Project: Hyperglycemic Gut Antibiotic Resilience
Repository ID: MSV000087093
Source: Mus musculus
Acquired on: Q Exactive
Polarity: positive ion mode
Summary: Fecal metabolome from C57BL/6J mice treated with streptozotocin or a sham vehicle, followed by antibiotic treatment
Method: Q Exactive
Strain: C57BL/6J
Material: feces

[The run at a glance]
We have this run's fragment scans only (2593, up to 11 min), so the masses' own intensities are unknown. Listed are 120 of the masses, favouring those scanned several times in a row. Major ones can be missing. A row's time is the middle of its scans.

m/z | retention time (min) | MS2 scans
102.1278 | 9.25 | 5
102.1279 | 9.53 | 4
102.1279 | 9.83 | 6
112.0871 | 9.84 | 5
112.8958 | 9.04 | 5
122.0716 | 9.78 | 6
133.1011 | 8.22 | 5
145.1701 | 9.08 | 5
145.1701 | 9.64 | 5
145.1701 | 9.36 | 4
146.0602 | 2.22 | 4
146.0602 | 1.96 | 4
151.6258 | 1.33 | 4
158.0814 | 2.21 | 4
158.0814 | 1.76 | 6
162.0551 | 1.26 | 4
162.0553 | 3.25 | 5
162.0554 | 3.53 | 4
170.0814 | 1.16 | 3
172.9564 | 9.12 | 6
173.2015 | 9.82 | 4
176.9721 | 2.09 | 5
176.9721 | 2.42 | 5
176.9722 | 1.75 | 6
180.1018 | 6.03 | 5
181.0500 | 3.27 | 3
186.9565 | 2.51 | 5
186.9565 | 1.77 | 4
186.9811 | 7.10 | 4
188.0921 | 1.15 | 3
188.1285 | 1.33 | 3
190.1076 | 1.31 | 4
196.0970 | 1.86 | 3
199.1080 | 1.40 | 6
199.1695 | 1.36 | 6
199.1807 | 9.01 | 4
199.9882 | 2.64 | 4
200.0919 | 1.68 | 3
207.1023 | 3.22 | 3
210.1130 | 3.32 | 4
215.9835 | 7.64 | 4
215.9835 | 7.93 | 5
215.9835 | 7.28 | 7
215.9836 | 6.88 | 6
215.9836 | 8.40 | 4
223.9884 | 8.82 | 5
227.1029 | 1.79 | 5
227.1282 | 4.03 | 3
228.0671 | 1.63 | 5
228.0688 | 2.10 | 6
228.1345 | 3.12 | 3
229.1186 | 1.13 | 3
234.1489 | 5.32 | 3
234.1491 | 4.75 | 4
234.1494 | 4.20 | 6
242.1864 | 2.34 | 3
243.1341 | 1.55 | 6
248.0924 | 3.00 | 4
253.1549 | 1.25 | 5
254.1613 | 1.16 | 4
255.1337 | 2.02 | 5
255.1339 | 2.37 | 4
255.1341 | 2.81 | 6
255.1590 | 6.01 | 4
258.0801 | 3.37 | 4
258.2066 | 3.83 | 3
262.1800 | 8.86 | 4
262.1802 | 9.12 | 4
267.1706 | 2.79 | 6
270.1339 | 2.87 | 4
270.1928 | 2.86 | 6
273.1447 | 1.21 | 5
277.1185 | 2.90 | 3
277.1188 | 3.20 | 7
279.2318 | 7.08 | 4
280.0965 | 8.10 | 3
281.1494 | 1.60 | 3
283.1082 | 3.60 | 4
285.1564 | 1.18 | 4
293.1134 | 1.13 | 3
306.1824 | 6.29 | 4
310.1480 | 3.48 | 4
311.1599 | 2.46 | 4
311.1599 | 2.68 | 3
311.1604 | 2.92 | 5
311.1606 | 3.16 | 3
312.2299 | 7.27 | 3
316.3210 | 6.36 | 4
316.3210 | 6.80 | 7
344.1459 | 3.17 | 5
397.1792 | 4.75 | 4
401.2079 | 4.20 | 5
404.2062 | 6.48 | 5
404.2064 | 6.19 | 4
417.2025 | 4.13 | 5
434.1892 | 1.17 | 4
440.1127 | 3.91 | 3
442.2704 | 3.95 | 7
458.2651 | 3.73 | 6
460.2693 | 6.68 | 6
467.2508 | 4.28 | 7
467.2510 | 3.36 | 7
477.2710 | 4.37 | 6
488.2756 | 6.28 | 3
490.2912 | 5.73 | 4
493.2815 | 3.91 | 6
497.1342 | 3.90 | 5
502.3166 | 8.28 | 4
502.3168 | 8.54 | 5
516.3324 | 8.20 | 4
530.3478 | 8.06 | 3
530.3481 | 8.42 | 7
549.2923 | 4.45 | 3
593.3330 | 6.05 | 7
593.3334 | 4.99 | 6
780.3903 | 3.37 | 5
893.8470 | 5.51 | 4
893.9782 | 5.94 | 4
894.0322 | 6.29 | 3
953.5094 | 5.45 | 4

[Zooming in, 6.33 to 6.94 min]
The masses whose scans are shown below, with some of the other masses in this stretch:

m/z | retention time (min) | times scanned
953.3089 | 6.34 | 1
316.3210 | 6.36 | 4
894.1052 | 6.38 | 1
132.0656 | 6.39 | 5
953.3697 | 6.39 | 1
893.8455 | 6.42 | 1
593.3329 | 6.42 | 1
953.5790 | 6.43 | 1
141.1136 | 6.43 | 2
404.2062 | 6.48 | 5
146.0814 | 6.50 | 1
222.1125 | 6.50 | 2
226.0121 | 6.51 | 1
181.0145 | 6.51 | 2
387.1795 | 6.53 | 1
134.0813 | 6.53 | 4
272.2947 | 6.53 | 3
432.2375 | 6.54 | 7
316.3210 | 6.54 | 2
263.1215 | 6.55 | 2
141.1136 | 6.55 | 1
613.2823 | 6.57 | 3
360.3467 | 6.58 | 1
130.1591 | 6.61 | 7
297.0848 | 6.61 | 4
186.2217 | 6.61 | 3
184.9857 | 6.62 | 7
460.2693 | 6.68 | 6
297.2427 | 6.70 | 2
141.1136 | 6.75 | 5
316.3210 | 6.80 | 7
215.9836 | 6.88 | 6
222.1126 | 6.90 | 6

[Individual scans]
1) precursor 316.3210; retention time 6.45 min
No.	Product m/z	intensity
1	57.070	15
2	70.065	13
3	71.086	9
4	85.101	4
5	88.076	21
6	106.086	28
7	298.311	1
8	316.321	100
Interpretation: Ion formula C19H42NO2+; adduct and structure open.
Fragment ions: 316.321 = precursor; 85.101 = C6H13+; 71.086 = C5H11+; 57.070 = C4H9+

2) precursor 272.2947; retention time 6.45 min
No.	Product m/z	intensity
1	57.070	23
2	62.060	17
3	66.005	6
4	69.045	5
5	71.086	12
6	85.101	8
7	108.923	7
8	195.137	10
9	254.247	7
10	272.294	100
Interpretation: Ion C17H38NO+, likely [M+H]+ of C17H37NO; structure open.
Fragment ions: 272.294 = precursor; 85.101 = C6H13+; 71.086 = C5H11+; 62.060 = C2H8NO+; 57.070 = C4H9+
Chance of each structure for C17H37NO [M+H]+: CCCCCCCCCCCCCC(C)NCCO (in silico), p=0.12; 2-pentadecoxyethanamine, CCCCCCCCCCCCCCCOCCN, p=0.10; none of these, p=0.78

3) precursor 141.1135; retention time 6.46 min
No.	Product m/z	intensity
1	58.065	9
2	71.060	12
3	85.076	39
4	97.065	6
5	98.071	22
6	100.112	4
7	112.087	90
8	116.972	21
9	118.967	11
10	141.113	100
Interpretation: Likely Methenamine, C1N2CN3CN1CN(C2)C3 (C6H12N4, [M+H]+). Likely class: Diazinanes.
Fragment ions: 141.113 = precursor; 112.087 = C5H10N3+; 98.071 = C4H8N3+; 85.076 = C4H9N2+; 71.060 = C3H7N2+; 58.065 = C3H8N+
Chance of each structure for C6H12N4 [M+H]+: Methenamine, C1N2CN3CN1CN(C2)C3, p=0.87; none of these, p=0.13

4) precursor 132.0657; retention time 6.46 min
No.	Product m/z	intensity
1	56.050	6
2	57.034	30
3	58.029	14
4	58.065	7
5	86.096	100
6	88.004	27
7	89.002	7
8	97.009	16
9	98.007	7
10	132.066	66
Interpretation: Ion formula C5H10NO3+; adduct and structure open.

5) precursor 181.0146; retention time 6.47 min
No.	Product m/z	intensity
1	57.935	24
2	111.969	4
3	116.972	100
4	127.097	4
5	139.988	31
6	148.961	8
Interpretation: Reads as inorganic or metal-containing ion.

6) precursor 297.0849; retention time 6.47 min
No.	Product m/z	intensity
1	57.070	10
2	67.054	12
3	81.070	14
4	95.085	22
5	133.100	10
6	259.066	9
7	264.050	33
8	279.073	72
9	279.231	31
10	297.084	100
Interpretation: Tentatively Flunixin, Cc1c(Nc2ncccc2C(=O)O)cccc1C(F)(F)F (C14H11F3N2O2, [M+H]+). Likely class: Benzene and substituted derivatives.
Fragment ions: 297.084 = precursor; 279.073 = C14H10F3N2O+; 264.050 = C13H7F3N2O+•; 95.085 = C7H11+; 81.070 = C6H9+; 67.054 = C5H7+; 57.070 = C4H9+
Chance of each structure for C14H11F3N2O2 [M+H]+: Flunixin, Cc1c(Nc2ncccc2C(=O)O)cccc1C(F)(F)F, p=0.58; Cc1ccc(C(F)(F)F)cc1Nc1ncccc1C(=O)O, p=0.04; none of these, p=0.38

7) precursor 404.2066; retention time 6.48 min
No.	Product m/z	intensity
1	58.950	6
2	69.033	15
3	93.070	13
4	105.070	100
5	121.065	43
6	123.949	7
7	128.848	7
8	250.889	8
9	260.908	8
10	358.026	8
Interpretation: Ion C22H30NO6+, likely [M+NH4]+ of C22H26O6; structure open.
Fragment ions: 121.065 = C8H9O+; 105.070 = C8H9+; 93.070 = C7H9+; 69.033 = C4H5O+
Chance of each structure for C22H26O6 [M+NH4]+: Cc1ccc(C2OC3COC(c4ccc(C)cc4)OC3C(C(O)CO)O2)cc1, p=0.47; Cc1ccc(C2OCC(C(O)C(O)C3COC(c4ccc(C)cc4)O3)O2)cc1, p=0.09; Cc1ccccc1C1OC2COC(c3ccccc3C)OC2C(C(O)CO)O1, p=0.04; Cc1ccc(C2OCC(C3OC(c4ccc(C)cc4)OC3C(O)CO)O2)cc1, p=0.03; none of these, p=0.37

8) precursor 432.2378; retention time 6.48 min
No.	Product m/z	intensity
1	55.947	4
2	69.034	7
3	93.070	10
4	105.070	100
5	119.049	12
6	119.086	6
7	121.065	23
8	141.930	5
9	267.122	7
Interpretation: Ion formula probably C24H34NO6+.
Fragment ions: 267.122 = C14H19O5+; 121.065 = C8H9O+; 119.086 = C9H11+; 119.049 = C8H7O+; 105.070 = C8H9+; 93.070 = C7H9+; 69.034 = C4H5O+

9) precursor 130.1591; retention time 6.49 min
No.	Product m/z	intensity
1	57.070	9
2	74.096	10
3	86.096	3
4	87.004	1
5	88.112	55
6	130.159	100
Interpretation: Ion formula C8H20N+; adduct and structure open. Likely class: Organonitrogen compounds. May be an in-source fragment.
Fragment ions: 130.159 = precursor; 88.112 = C5H14N+; 86.096 = C5H12N+; 74.096 = C4H12N+; 57.070 = C4H9+

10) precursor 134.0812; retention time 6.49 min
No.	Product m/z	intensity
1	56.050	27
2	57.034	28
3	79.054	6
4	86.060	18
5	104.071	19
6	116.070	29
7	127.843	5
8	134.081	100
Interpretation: Ion C5H12NO3+, likely [M+H]+ of C5H11NO3; structure open.
Fragment ions: 134.081 = precursor; 116.070 = C5H10NO2+; 104.071 = C4H10NO2+; 86.060 = C4H8NO+; 57.034 = C3H5O+; 56.050 = C3H6N+
Chance of each structure for C5H11NO3 [M+H]+: [4-(hydroxymethyl)-1,3-oxazolidin-4-yl]methanol, OCC1(CO)COCN1, p=0.30; 6-amino-1,3-dioxepan-5-ol, NC1COCOCC1O, p=0.05; none of these, p=0.65

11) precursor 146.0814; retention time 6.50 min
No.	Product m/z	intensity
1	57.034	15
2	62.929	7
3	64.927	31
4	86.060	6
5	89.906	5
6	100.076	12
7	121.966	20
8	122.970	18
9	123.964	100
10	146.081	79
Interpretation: Ion formula probably C6H12NO3+. This spectrum alone may not be enough to confirm it. Some main peaks are unassigned, so the spectrum may be mixed.

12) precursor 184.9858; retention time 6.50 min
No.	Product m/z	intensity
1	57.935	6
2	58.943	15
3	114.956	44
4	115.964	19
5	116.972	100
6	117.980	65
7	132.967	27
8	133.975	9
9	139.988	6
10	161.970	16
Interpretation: Reads as inorganic or metal-containing ion.

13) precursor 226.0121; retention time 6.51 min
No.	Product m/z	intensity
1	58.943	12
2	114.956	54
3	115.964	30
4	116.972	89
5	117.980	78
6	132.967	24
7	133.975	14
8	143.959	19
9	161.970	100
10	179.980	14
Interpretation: Reads as inorganic or metal-containing ion.

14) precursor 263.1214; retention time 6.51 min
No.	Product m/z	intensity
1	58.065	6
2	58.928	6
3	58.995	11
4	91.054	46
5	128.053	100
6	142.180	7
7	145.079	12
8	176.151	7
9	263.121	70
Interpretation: Ion C14H19N2OS+, likely [M+H]+ of C14H18N2OS; structure open. Likely class: Benzene and substituted derivatives.
Fragment ions: 263.121 = precursor; 145.079 = C6H13N2S+; 128.053 = C6H10NS+; 91.054 = C7H7+; 58.995 = C2H3S+; 58.065 = C3H8N+
Chance of each structure for C14H18N2OS [M+H]+: 2-phenyl-N-(piperidine-1-carbothioyl)acetamide, O=C(Cc1ccccc1)NC(=S)N1CCCCC1, p=0.06; CC(C)C1=NC(NC(=O)Cc2ccccc2)CS1 (in silico), p=0.04; none of these, p=0.90

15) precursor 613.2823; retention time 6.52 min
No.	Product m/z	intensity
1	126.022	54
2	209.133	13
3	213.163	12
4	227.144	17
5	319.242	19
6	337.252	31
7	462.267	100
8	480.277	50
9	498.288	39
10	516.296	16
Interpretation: Ion formula C26H49N2O10S2+; adduct and structure open.

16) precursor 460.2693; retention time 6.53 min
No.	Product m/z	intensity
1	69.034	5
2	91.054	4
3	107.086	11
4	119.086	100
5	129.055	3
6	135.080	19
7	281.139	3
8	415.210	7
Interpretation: Ion formula probably C26H38NO6+. This scan alone may not settle the call.
Fragment ions: 415.210 = C24H31O6+; 135.080 = C9H11O+; 119.086 = C9H11+; 107.086 = C8H11+; 69.034 = C4H5O+

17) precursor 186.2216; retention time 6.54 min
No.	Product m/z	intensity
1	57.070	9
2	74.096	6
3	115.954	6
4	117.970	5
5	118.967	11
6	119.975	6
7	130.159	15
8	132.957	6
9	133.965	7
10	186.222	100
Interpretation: Ion formula C12H28N+; adduct and structure open.

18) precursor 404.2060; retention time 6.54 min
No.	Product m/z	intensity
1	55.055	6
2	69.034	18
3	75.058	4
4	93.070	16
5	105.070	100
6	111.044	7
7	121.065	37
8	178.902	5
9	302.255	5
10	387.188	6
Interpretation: Ion C22H30NO6+, likely [M+NH4]+ of C22H26O6; structure open.
Fragment ions: 121.065 = C8H9O+; 111.044 = C6H7O2+; 105.070 = C8H9+; 93.070 = C7H9+; 69.034 = C4H5O+; 55.055 = C4H7+
Chance of each structure for C22H26O6 [M+NH4]+: Cc1ccc(C2OC3COC(c4ccc(C)cc4)OC3C(C(O)CO)O2)cc1, p=0.47; Cc1ccc(C2OCC(C(O)C(O)C3COC(c4ccc(C)cc4)O3)O2)cc1, p=0.09; Cc1ccccc1C1OC2COC(c3ccccc3C)OC2C(C(O)CO)O1, p=0.04; Cc1ccc(C2OCC(C3OC(c4ccc(C)cc4)OC3C(O)CO)O2)cc1, p=0.03; none of these, p=0.37

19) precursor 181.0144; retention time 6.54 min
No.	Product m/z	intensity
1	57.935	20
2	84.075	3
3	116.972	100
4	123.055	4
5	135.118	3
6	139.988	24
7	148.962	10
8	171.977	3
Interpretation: Reads as inorganic or metal-containing ion.

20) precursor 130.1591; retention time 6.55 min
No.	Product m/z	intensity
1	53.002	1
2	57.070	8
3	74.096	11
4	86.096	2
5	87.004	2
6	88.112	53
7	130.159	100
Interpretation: Ion formula C8H20N+; adduct and structure open. Likely class: Organonitrogen compounds. May be an in-source fragment.
Fragment ions: 130.159 = precursor; 88.112 = C5H14N+; 86.096 = C5H12N+; 74.096 = C4H12N+; 57.070 = C4H9+

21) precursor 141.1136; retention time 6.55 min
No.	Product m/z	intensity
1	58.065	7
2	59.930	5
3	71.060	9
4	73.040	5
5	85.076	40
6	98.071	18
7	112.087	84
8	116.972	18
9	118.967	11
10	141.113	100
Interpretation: Likely Methenamine, C1N2CN3CN1CN(C2)C3 (C6H12N4, [M+H]+). Likely class: Diazinanes.
Fragment ions: 141.113 = precursor; 112.087 = C5H10N3+; 98.071 = C4H8N3+; 85.076 = C4H9N2+; 71.060 = C3H7N2+; 58.065 = C3H8N+
Chance of each structure for C6H12N4 [M+H]+: Methenamine, C1N2CN3CN1CN(C2)C3, p=0.87; none of these, p=0.13

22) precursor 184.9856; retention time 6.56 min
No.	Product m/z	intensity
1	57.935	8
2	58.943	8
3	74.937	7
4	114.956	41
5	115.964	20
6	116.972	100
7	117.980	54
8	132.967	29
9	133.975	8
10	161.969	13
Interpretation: Reads as inorganic or metal-containing ion.

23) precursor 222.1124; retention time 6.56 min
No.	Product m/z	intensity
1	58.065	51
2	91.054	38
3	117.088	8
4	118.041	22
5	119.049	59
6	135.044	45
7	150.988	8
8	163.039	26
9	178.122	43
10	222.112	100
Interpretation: Ion formula C12H16NO3+; adduct and structure open.
Fragment ions: 222.112 = precursor; 178.122 = C11H16NO+; 163.039 = C9H7O3+; 135.044 = C8H7O2+; 119.049 = C8H7O+; 118.041 = C8H6O+•; 91.054 = C7H7+; 58.065 = C3H8N+

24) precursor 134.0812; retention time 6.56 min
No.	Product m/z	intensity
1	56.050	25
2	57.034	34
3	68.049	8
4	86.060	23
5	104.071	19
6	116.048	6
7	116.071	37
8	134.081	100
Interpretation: Ion C5H12NO3+, likely [M+H]+ of C5H11NO3; structure open.
Fragment ions: 134.081 = precursor; 116.071 = C5H10NO2+; 104.071 = C4H10NO2+; 86.060 = C4H8NO+; 68.049 = C4H6N+; 57.034 = C3H5O+; 56.050 = C3H6N+
Chance of each structure for C5H11NO3 [M+H]+: [4-(hydroxymethyl)-1,3-oxazolidin-4-yl]methanol, OCC1(CO)COCN1, p=0.30; 6-amino-1,3-dioxepan-5-ol, NC1COCOCC1O, p=0.05; none of these, p=0.65

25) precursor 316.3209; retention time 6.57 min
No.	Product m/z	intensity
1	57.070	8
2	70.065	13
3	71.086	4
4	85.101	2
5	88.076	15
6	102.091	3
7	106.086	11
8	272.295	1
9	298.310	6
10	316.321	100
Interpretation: Ion formula C19H42NO2+; adduct and structure open.
Fragment ions: 316.321 = precursor; 298.310 = C19H40NO+; 272.295 = C17H38NO+; 85.101 = C6H13+; 71.086 = C5H11+; 57.070 = C4H9+

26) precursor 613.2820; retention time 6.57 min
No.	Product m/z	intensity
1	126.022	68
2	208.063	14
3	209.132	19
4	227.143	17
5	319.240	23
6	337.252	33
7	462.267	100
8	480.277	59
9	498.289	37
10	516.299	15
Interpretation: [M+NH4]+ of C26H45NO10S2; a weak lead is 3-Sulfocholyltaurine, CC(CCC(=O)NCCS(=O)(=O)O)C1CCC2C3C(O)CC4CC(OS(=O)(=O)O)CCC4(C)C3CC(O)C12C or something close to it. Likely class: Steroids and steroid derivatives.
Fragment ions: 516.299 = C26H46NO7S+; 319.240 = C16H35N2O2S+; 227.143 = C16H19O+; 208.063 = C7H14NO4S+; 126.022 = C2H8NO3S+
Chance of each structure for C26H45NO10S2 [M+NH4]+: 3-Sulfocholyltaurine, CC(CCC(=O)NCCS(=O)(=O)O)C1CCC2C3C(O)CC4CC(OS(=O)(=O)O)CCC4(C)C3CC(O)C12C, p=0.26; CC(CCC(=O)NCCS(=O)(=O)O)C1CCC2C3C(OS(=O)(=O)O)CC4CC(O)CCC4(C)C3CC(O)C12C, p=0.16; none of these, p=0.58

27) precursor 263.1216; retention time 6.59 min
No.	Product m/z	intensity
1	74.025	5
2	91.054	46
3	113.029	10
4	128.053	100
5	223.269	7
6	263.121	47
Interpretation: Ion C14H19N2OS+, likely [M+H]+ of C14H18N2OS; structure open.
Fragment ions: 263.121 = precursor; 128.053 = C6H10NS+; 91.054 = C7H7+
Chance of each structure for C14H18N2OS [M+H]+: N-benzyl-2-piperidin-1-yl-2-sulfanylideneacetamide, O=C(NCc1ccccc1)C(=S)N1CCCCC1, p=0.28; 1-(2-phenylacetyl)piperidine-4-carbothioamide, NC(=S)C1CCN(C(=O)Cc2ccccc2)CC1, p=0.06; 1-(2-phenylacetyl)piperidine-3-carbothioamide, NC(=S)C1CCCN(C(=O)Cc2ccccc2)C1, p=0.03; none of these, p=0.63

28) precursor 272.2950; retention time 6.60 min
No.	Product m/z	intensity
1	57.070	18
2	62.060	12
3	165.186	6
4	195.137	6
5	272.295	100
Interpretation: Ion C17H38NO+, likely [M+H]+ of C17H37NO; structure open.
Fragment ions: 272.295 = precursor; 62.060 = C2H8NO+; 57.070 = C4H9+
Chance of each structure for C17H37NO [M+H]+: 2-pentadecoxyethanamine, CCCCCCCCCCCCCCCOCCN, p=0.15; 2-(diethylamino)tridecan-1-ol, CCCCCCCCCCCC(CO)N(CC)CC, p=0.03; none of these, p=0.82

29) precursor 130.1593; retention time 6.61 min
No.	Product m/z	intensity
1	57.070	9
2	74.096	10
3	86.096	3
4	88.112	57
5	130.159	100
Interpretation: Ion formula C8H20N+; adduct and structure open. Likely class: Organonitrogen compounds. May be an in-source fragment.
Fragment ions: 130.159 = precursor; 88.112 = C5H14N+; 86.096 = C5H12N+; 74.096 = C4H12N+; 57.070 = C4H9+

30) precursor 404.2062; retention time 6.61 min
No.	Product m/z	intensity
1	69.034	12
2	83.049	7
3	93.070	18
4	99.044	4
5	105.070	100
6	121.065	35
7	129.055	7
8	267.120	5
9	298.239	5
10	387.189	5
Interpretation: Ion C22H30NO6+, likely [M+NH4]+ of C22H26O6; structure open.
Fragment ions: 129.055 = C6H9O3+; 121.065 = C8H9O+; 105.070 = C8H9+; 99.044 = C5H7O2+; 93.070 = C7H9+; 83.049 = C5H7O+; 69.034 = C4H5O+
Chance of each structure for C22H26O6 [M+NH4]+: Cc1ccc(C2OC3COC(c4ccc(C)cc4)OC3C(C(O)CO)O2)cc1, p=0.47; Cc1ccc(C2OCC(C(O)C(O)C3COC(c4ccc(C)cc4)O3)O2)cc1, p=0.09; Cc1ccccc1C1OC2COC(c3ccccc3C)OC2C(C(O)CO)O1, p=0.04; Cc1ccc(C2OCC(C3OC(c4ccc(C)cc4)OC3C(O)CO)O2)cc1, p=0.03; none of these, p=0.37

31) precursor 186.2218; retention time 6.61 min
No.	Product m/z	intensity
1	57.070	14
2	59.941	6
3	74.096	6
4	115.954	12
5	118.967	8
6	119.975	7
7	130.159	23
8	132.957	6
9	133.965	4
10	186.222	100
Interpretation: Ion formula C12H28N+; adduct and structure open.

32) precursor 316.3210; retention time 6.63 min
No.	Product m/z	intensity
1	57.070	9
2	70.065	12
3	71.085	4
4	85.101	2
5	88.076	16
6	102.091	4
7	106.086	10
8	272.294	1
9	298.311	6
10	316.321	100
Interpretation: Ion formula C19H42NO2+; adduct and structure open.
Fragment ions: 316.321 = precursor; 298.311 = C19H40NO+; 272.294 = C17H38NO+; 85.101 = C6H13+; 71.085 = C5H11+; 57.070 = C4H9+

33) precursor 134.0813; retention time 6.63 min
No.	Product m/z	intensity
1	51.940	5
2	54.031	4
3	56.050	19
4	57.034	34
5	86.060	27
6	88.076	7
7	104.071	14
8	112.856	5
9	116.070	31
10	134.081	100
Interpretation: Ion C5H12NO3+, likely [M+H]+ of C5H11NO3; structure open.
Fragment ions: 134.081 = precursor; 116.070 = C5H10NO2+; 104.071 = C4H10NO2+; 88.076 = C4H10NO+; 86.060 = C4H8NO+; 57.034 = C3H5O+; 56.050 = C3H6N+
Chance of each structure for C5H11NO3 [M+H]+: [4-(hydroxymethyl)-1,3-oxazolidin-4-yl]methanol, OCC1(CO)COCN1, p=0.30; 6-amino-1,3-dioxepan-5-ol, NC1COCOCC1O, p=0.05; none of these, p=0.65

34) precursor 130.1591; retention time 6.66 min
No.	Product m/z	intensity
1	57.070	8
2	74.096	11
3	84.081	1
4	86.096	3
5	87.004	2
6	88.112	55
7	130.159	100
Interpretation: Ion formula C8H20N+; adduct and structure open. Likely class: Organonitrogen compounds. May be an in-source fragment.
Fragment ions: 130.159 = precursor; 88.112 = C5H14N+; 86.096 = C5H12N+; 74.096 = C4H12N+; 57.070 = C4H9+

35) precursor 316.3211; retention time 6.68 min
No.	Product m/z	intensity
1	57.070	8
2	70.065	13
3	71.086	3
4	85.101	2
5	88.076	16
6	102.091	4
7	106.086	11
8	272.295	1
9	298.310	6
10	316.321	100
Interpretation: Ion formula C19H42NO2+; adduct and structure open.
Fragment ions: 316.321 = precursor; 298.310 = C19H40NO+; 272.295 = C17H38NO+; 85.101 = C6H13+; 71.086 = C5H11+; 57.070 = C4H9+

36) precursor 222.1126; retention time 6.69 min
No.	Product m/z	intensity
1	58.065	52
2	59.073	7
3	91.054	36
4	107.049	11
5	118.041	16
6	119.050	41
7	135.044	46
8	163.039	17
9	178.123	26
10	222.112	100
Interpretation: Ion formula C12H16NO3+; adduct and structure open.
Fragment ions: 222.112 = precursor; 178.123 = C11H16NO+; 163.039 = C9H7O3+; 135.044 = C8H7O2+; 119.050 = C8H7O+; 118.041 = C8H6O+•; 107.049 = C7H7O+; 91.054 = C7H7+; 58.065 = C3H8N+

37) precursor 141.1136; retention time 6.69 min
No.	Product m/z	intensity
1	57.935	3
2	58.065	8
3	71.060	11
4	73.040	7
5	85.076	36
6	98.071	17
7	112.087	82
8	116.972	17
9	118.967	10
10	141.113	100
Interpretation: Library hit: Methenamine; C6H12N4; [M+H]+; C1N2CN3CN1CN(C3)C2. Belongs to Organoheterocyclic compounds > Triazinanes.
Fragment ions: 141.113 = precursor; 112.087 = C5H10N3+; 98.071 = C4H8N3+; 85.076 = C4H9N2+; 71.060 = C3H7N2+; 58.065 = C3H8N+

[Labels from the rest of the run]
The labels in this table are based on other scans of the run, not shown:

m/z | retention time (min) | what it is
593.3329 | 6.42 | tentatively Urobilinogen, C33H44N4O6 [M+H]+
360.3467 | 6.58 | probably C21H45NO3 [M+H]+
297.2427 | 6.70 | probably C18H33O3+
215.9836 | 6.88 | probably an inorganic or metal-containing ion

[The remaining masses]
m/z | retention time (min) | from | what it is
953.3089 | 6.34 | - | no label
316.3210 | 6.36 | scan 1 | C19H42NO2+
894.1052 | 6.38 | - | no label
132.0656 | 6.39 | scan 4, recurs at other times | probably C5H10NO3+ (perhaps background, or a peak's tail)
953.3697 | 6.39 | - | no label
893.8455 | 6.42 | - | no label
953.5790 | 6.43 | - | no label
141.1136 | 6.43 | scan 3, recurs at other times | likely Methenamine, C6H12N4 [M+H]+, usually a lab contaminant (perhaps background, or a peak's tail)
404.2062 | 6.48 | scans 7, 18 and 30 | probably C22H26O6 [M+NH4]+
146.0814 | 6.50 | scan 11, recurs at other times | tentatively C6H12NO3+ (the spectrum may be mixed) (perhaps background, or a peak's tail)
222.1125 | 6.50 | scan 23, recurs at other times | C12H16NO3+ (perhaps background, or a peak's tail)
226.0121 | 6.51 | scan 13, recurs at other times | probably an inorganic or metal-containing ion (perhaps background, or a peak's tail)
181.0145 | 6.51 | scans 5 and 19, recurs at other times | probably an inorganic or metal-containing ion (perhaps background, or a peak's tail)
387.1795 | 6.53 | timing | probably [M+H]+ of the molecule that gives 404.2062 (C22H26O6)
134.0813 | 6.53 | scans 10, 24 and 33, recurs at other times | probably C5H11NO3 [M+H]+ (perhaps background, or a peak's tail)
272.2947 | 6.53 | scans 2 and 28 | probably C17H37NO [M+H]+
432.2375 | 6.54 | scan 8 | tentatively C24H34NO6+
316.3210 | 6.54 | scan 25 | C19H42NO2+
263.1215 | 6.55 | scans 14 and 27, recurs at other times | probably C14H18N2OS [M+H]+ (perhaps background, or a peak's tail)
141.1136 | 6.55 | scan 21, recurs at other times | likely Methenamine, C6H12N4 [M+H]+, usually a lab contaminant (perhaps background, or a peak's tail)
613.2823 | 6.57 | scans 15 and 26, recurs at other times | tentatively 3-Sulfocholyltaurine or an isomer, C26H45NO10S2 [M+NH4]+ (perhaps background, or a peak's tail)
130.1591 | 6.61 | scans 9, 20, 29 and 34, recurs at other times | C8H20N+ (perhaps background, or a peak's tail)
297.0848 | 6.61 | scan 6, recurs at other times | tentatively Flunixin, C14H11F3N2O2 [M+H]+ (perhaps background, or a peak's tail)
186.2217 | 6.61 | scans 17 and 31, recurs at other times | probably C12H28N+ (perhaps background, or a peak's tail)
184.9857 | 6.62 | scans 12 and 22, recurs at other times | probably an inorganic or metal-containing ion (perhaps background, or a peak's tail)
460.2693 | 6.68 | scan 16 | tentatively C26H38NO6+
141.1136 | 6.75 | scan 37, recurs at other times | putatively Methenamine, C6H12N4 [M+H]+, usually a lab contaminant (perhaps background, or a peak's tail)
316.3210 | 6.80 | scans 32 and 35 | C19H42NO2+
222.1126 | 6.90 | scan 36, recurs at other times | C12H16NO3+ (perhaps background, or a peak's tail)

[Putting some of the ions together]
- At 6.48 min, 2 masses probably come from one molecule, C22H26O6: 404.2062 [M+NH4]+ and 387.1795 [M+H]+.